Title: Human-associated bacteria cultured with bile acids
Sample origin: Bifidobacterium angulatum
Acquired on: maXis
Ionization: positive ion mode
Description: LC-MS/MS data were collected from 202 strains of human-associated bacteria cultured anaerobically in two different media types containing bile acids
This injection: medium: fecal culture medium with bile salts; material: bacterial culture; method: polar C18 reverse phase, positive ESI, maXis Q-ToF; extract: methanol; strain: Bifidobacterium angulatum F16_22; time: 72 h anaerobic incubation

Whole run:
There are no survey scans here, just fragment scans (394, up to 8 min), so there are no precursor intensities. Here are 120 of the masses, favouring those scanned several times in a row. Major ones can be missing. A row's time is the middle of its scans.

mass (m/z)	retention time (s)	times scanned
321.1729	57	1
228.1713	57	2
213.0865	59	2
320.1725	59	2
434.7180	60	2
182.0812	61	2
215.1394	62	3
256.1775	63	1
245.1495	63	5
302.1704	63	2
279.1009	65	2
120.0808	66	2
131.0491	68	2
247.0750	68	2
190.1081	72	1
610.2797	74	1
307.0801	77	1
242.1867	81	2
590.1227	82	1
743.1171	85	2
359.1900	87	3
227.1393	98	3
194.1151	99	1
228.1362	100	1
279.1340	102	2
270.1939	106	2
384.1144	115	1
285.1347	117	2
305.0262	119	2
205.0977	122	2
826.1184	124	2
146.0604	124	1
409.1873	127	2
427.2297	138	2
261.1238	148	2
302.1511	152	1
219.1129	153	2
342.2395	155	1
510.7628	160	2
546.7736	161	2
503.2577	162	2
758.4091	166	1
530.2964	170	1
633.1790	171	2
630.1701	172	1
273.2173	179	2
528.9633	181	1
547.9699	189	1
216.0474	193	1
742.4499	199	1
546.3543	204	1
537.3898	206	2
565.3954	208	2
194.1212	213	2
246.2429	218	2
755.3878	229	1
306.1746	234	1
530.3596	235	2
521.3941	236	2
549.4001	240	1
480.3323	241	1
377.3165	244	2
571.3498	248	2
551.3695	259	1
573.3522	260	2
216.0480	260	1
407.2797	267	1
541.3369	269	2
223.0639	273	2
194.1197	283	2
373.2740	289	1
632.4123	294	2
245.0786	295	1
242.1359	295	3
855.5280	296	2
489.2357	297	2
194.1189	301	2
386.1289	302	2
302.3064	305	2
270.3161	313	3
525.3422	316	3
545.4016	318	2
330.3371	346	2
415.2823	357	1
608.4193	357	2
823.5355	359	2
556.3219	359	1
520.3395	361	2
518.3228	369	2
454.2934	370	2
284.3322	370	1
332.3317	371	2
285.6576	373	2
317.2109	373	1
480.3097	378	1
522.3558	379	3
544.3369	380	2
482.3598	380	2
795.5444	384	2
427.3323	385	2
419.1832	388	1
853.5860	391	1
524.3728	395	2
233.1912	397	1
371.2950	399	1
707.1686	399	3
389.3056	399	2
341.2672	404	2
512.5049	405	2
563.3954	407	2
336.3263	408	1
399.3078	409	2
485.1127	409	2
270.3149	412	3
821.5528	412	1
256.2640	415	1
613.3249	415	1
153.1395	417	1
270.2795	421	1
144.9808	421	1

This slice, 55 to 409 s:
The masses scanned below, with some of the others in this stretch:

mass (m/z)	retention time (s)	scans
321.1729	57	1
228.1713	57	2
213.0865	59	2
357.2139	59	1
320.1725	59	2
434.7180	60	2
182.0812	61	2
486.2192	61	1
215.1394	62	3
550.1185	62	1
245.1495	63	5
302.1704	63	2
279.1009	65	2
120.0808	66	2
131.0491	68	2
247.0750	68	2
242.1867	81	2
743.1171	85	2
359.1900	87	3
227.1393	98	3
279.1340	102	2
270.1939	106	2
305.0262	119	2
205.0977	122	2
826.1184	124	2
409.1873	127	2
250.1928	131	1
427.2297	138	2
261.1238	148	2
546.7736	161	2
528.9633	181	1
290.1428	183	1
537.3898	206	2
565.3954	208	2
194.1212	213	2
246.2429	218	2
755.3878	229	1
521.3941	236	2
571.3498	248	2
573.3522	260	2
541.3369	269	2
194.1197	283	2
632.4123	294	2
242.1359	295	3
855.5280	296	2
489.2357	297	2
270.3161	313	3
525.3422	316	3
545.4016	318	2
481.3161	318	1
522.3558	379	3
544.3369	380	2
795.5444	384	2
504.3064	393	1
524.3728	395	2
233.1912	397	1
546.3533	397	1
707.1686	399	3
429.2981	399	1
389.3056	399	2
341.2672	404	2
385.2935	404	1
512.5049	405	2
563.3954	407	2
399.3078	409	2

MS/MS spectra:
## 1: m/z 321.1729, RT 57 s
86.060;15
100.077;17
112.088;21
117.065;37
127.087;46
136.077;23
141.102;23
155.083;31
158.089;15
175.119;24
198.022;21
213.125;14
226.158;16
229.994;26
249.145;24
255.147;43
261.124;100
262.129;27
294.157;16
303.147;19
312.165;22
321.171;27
By mass alone: 100.077 C5H10NO+, 86.060 C4H8NO+. No confident formula. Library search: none.

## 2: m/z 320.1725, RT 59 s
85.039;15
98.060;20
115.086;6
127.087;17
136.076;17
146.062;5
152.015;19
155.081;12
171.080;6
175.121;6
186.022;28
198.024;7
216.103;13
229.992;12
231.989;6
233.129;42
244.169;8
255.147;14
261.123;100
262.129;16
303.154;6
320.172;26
Best ion formula, uncertain: C15H22N5O3+. Estimated probability 0.59.
Candidates, with the chance of each: N=C(N)NCCCC1NC(=O)C(Cc2ccc(O)cc2)NC1=O as [M+H]+: 40% | Kyotorphin, N=C(N)NCCCC(NC(=O)C(N)Cc1ccc(O)cc1)C(=O)O as [M+H-H2O]+: 5% | something else: 55%
Peak formulas, by exact mass: 320.172 C15H22N5O3+ precursor | 261.123 C14H17N2O3+ (loss of CH5N3) | 255.147 C11H19N4O3+ (loss of C4H3N) | 233.129 C13H17N2O2+ (loss of C2H5N3O) | 216.103 C13H14NO2+ (loss of C2H8N4O) | 171.080 C12H11O+ (loss of C3H11N5O2) | 155.081 C7H11N2O2+ (loss of C8H11N3O) | 136.076 C8H10NO+ (loss of C7H12N4O2) | 127.087 C6H11N2O+ (loss of C9H11N3O2) | 98.060 C5H8NO+ | 85.039 C3H5N2O+

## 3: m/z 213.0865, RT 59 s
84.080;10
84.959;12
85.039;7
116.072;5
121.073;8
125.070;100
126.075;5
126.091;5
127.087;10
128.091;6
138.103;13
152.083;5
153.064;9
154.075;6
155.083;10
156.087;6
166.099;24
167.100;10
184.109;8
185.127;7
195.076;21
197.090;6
Composition C9H13N2O4+; not identified further. This scan alone may not settle the call.

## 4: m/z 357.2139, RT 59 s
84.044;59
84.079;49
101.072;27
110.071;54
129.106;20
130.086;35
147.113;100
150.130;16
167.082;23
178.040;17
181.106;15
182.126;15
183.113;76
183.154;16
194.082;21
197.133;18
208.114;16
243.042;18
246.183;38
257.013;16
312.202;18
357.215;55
Best ion formula, uncertain: C16H29N4O5+. Estimated probability 0.51.
Candidates for C16H28N4O5 [M+H]+, with the chance of each: CCCC(NC(=O)C1CCC(=O)N1)C(=O)NC(CCCCN)C(=O)O (in silico): 5% | PyroGlu-Val-Lys, CC(C)C(NC(=O)C1CCC(=O)N1)C(=O)NC(CCCCN)C(=O)O: 5% | something else: 90%
Peak formulas, by exact mass: 357.215 C16H29N4O5+ precursor | 194.082 C10H12NO3+ (loss of C6H17N3O2) | 183.113 C9H15N2O2+ (loss of C7H14N2O3) | 167.082 C8H11N2O2+ (loss of C8H18N2O3) | 147.113 C6H15N2O2+ | 130.086 C6H12NO2+ | 110.071 C5H8N3+ | 101.072 C4H9N2O+ | 84.044 C4H6NO+

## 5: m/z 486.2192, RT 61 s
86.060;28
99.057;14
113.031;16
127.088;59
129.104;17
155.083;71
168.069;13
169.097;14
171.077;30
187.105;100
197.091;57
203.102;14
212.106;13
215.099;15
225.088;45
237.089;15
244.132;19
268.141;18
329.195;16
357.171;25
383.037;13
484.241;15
By mass alone: 127.088 C6H11N2O+, 86.060 C4H8NO+. No confident formula. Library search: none.

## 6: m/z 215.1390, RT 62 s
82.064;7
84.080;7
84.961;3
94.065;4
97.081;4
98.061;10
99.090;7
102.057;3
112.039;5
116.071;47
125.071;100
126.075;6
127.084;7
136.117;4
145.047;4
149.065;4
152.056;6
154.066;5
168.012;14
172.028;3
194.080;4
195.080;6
Likely formula C10H18N2O3 ([M+H]+, ion C10H19N2O3+). Estimated probability 0.81.
Peak formulas, by exact mass: 125.071 C6H9N2O+ (loss of C4H10O2) | 116.071 C5H10NO2+ (loss of C5H9NO) | 112.039 C5H6NO2+ (loss of C5H13NO) | 98.061 C5H8NO+ (loss of C5H11NO2) | 84.080 C5H10N+ (loss of C5H9NO3) | 82.064 C5H8N+ (loss of C5H11NO3)

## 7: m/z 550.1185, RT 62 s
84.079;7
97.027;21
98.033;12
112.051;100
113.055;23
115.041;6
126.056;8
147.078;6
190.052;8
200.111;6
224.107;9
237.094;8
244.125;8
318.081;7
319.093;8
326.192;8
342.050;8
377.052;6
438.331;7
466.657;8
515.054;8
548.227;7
Best ion formula, uncertain: C18H25N5O13P+. Estimated probability 0.66.
Candidates for C18H24N5O13P [M+H]+, with the chance of each: Nc1ccn(C2OC(CO)C(OP(=O)(O)OCC3OC(n4ccc(=O)[nH]c4=O)C(O)C3O)C2O)c(=O)n1: 23% | Nc1ccn(C2OC(COP(=O)(O)OC3C(CO)OC(n4ccc(=O)[nH]c4=O)C3O)C(O)C2O)c(=O)n1: 17% | Nc1ccn(C2OC(COP(=O)(O)OC3C(O)C(CO)OC3n3ccc(=O)[nH]c3=O)C(O)C2O)c(=O)n1: 7% | Nc1ccn(C2OC(CO)C(C(OP(=O)(O)O)C3OC(n4ccc(=O)[nH]c4=O)C(O)C3O)C2O)c(=O)n1: 6% | Nc1ccn(C2OC(CC3(CO)OC(n4ccc(=O)[nH]c4=O)C(O)C3OP(=O)(O)O)C(O)C2O)c(=O)n1: 6% | something else: 41%
Peak formulas, by exact mass: 342.050 C12H13N3O7P+ | 112.051 C4H6N3O+ | 97.027 C3H3N3O+•

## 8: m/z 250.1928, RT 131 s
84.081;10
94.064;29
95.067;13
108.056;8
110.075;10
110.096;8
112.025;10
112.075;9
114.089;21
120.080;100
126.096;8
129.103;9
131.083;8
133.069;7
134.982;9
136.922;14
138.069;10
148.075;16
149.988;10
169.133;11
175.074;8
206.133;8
By mass alone: 120.080 C8H10N+, 84.081 C5H10N+. Often a marker: 120.080 (phenylalanine immonium); isomers are possible. No confident formula. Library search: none.

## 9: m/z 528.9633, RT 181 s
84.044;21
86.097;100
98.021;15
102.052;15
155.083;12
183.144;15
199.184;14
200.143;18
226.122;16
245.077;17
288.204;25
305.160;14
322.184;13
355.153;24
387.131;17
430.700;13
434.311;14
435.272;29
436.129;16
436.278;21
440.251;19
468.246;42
By mass alone: 86.097 C5H12N+, 84.044 C4H6NO+. Often a marker: 86.097 (leucine or isoleucine immonium), 84.044 (glutamate or glutamine fragment); isomers are possible. No confident formula. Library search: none.

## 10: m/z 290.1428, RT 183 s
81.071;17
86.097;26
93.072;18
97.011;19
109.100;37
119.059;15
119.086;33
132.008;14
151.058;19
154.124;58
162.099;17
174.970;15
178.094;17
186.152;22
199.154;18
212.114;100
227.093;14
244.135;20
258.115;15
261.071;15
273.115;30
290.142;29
Neutral losses: NH3 to 273.115. By mass alone: 119.086 C9H11+, 109.100 C8H13+, 86.097 C5H12N+, 81.071 C6H9+. Often a marker: 86.097 (leucine or isoleucine immonium); isomers are possible. No confident formula. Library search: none.

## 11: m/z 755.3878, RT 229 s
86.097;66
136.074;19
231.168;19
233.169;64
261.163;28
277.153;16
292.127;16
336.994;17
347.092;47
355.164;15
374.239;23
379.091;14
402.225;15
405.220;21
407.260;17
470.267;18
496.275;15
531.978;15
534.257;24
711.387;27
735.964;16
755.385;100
By mass alone: 86.097 C5H12N+. Often a marker: 86.097 (leucine or isoleucine immonium); isomers are possible. No confident formula. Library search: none.

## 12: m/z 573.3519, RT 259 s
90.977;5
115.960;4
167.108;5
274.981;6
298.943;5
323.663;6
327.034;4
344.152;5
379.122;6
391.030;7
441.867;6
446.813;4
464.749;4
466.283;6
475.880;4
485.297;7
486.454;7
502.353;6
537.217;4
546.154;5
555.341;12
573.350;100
Composition C30H50N2NaO7+; not identified further. Another ion of the same compound would help confirm this.

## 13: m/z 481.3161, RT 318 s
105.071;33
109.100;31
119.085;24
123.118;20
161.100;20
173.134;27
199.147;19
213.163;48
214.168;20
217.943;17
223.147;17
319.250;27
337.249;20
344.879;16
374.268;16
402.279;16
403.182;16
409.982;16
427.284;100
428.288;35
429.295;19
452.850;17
Neutral losses: 3 H2O to 427.284. By mass alone: 119.085 C9H11+. No confident formula. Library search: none.

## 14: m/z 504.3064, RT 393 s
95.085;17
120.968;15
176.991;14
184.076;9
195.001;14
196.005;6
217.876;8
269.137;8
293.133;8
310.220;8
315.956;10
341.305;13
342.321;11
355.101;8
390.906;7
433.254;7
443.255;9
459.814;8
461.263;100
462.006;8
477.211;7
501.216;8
A weak lead: LPE 18:0, C23H48NO7P, [M+Na]+. Estimated probability 0.53.
Peak formulas, by exact mass: 461.263 C21H43NaO7P+ (loss of C2H5N) | 443.255 C21H41NaO6P+ (loss of C2H7NO) | 341.305 C21H41O3+ (loss of C2H7NNaO4P) | 184.076 C12H10NO+ | 120.968 C2H2O4P+ | 95.085 C7H11+

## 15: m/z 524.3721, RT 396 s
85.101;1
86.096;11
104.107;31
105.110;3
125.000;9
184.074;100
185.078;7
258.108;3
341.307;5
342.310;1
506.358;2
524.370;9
Level 3: LPC 18:0 | C26H54NO7P | [M+H]+.
Peak formulas, by exact mass: 524.370 C26H55NO7P+ precursor | 341.307 C21H41O3+ (loss of C5H14NO4P) | 184.074 C5H15NO4P+ | 125.000 C2H6O4P+ | 104.107 C5H14NO+ | 86.096 C5H12N+

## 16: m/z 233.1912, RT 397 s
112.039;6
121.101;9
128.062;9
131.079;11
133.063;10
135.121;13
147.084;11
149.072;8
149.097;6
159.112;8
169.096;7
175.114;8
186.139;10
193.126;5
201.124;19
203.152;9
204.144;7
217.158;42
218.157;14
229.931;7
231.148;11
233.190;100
Composition C16H25O+; not identified further. This scan alone may not settle the call.

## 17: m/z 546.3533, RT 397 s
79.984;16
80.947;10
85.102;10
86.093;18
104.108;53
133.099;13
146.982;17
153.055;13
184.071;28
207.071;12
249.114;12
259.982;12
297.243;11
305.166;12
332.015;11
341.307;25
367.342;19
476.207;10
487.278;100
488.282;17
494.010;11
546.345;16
Elutes with scan 15, and together they fit one molecule, C26H54NO7P, as [M+H]+ there and [M+Na]+ here. A weak lead: LPC 18:0, C26H54NO7P, [M+Na]+. Estimated probability 0.58.
Peak formulas, by exact mass: 487.278 C23H45NaO7P+ (loss of C3H9N) | 297.243 C18H33O3+ | 249.114 C14H17O4+ | 153.055 C8H9O3+ | 146.982 C2H5NaO4P+ | 104.108 C5H14NO+

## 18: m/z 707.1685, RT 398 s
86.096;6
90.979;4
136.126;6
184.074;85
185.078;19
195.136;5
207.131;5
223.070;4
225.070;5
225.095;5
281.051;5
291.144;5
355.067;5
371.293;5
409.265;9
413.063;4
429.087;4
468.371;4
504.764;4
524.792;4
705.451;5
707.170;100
By mass alone: 86.096 C5H12N+. No confident formula. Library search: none.

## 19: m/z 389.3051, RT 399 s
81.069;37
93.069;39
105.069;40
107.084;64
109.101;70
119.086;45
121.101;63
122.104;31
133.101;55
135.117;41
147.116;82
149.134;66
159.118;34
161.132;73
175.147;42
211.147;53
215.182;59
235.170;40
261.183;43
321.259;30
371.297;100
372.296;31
Composition C25H41O3+; not identified further. Estimated probability 1.00. Likely class: Steroids and steroid derivatives.
Candidates for C25H42O4 [M+H-H2O]+, with the chance of each: Methyl Deoxycholate, COC(=O)CCC(C)C1CCC2C3CCC4CC(O)CCC4(C)C3CC(O)C12C: 23% | COC1CCC2(C)C(CCC3C2CC(O)C2(C)C(C(C)CCC(=O)O)CCC32)C1: 3% | something else: 74%
Peak formulas, by exact mass: 321.259 C24H33+ | 235.170 C15H23O2+ (loss of C10H18O) | 211.147 C16H19+ | 175.147 C13H19+ | 161.132 C12H17+ | 159.118 C12H15+ | 147.116 C11H15+ | 135.117 C10H15+ | 133.101 C10H13+ | 121.101 C9H13+ | 119.086 C9H11+ | 109.101 C8H13+ | 93.069 C7H9+

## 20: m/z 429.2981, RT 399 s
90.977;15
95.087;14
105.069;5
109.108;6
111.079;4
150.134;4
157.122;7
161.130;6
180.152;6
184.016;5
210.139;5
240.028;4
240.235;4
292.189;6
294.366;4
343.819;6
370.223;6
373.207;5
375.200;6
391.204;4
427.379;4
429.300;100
Neutral losses: C3H9N to 370.223. By mass alone: 105.069 C8H9+. No confident formula. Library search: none.

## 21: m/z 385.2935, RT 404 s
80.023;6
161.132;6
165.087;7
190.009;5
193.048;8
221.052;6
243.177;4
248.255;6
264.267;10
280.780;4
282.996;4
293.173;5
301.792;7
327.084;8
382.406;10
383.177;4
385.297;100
Reads as siloxane background ion. This scan alone may not settle the call. Estimated probability 0.87.

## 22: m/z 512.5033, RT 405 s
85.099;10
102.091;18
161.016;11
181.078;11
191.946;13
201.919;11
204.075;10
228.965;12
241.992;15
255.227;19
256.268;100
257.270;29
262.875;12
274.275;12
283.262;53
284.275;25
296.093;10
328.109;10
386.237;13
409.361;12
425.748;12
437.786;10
Best ion formula, uncertain: C32H66NO3+. Much of the strong signal is not assigned to this ion.

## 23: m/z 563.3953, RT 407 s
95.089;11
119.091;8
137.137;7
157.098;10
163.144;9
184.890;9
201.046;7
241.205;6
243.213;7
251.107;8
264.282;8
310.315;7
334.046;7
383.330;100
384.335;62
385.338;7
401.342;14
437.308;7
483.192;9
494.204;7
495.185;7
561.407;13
Best ion formula, uncertain: C33H55O7+. Estimated probability 0.90.
Candidates for C33H54O7 [M+H]+, with the chance of each: CC(C)CCCC(C)C1CCC2C3CCC4=CC(=O)CCC4(COC4OC(CO)C(O)C(O)C4O)C3CCC12C: 6% | CC(C)CCCC(C)C1CCC2C3C(=O)C=C4CC(OC5OC(CO)C(O)C(O)C5O)CCC4(C)C3CCC12C (in silico): 4% | something else: 90%
Peak formulas, by exact mass: 401.342 C27H45O2+ (loss of C6H10O5) | 383.330 C27H43O+ (loss of C6H12O6) | 251.107 C17H15O2+

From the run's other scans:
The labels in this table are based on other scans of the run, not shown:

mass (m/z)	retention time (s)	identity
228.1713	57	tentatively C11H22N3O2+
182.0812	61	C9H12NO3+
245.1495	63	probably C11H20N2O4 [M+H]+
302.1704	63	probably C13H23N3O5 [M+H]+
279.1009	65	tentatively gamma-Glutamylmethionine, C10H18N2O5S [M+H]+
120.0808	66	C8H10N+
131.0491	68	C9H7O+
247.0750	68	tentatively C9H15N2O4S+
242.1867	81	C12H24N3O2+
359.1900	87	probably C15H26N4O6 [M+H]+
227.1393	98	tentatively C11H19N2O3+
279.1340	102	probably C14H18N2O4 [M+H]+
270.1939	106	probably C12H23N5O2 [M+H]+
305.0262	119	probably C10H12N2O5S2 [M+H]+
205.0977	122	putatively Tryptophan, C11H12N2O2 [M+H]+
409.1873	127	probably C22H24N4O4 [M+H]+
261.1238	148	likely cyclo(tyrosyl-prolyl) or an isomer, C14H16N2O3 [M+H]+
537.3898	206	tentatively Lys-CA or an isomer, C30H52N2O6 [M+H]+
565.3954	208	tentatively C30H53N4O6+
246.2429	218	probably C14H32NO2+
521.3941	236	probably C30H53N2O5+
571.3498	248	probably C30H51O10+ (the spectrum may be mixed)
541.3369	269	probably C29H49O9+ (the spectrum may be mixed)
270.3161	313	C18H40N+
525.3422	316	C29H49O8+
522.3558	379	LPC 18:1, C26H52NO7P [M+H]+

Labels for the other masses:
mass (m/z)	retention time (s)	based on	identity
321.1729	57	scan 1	no label
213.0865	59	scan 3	probably C9H13N2O4+
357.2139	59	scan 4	tentatively C16H29N4O5+
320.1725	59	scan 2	tentatively C15H22N5O3+
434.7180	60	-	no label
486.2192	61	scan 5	no label
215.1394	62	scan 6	probably C10H18N2O3 [M+H]+
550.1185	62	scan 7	tentatively C18H25N5O13P+
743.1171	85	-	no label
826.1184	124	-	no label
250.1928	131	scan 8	no label
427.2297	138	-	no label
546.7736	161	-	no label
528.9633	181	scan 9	no label
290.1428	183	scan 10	no label
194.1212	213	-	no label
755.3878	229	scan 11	no label
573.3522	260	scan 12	probably C30H50N2NaO7+
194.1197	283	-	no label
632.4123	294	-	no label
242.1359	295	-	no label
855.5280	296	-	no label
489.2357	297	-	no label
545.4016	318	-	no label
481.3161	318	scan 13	no label
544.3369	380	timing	probably [M+Na]+ of the molecule that gives 522.3558 (LPC 18:1)
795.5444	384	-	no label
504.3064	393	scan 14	tentatively LPE 18:0, C23H48NO7P [M+Na]+
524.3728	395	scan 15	LPC 18:0, C26H54NO7P [M+H]+
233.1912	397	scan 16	probably C16H25O+
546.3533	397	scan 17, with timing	probably [M+Na]+ of the molecule that gives 524.3728 (LPC 18:0)
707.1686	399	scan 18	no label
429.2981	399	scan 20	no label
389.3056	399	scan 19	C25H41O3+
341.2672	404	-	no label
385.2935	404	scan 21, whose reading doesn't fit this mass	no label
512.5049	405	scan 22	tentatively C32H66NO3+ (the spectrum may be mixed)
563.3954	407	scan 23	tentatively C33H55O7+
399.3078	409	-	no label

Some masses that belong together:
- At 379 s, 2 masses probably come from one molecule, LPC 18:1 (C26H52NO7P): 522.3558 [M+H]+ and 544.3369 [M+Na]+.
- At 395 s, 2 masses probably come from one molecule, LPC 18:0 (C26H54NO7P): 524.3728 [M+H]+ and 546.3533 [M+Na]+.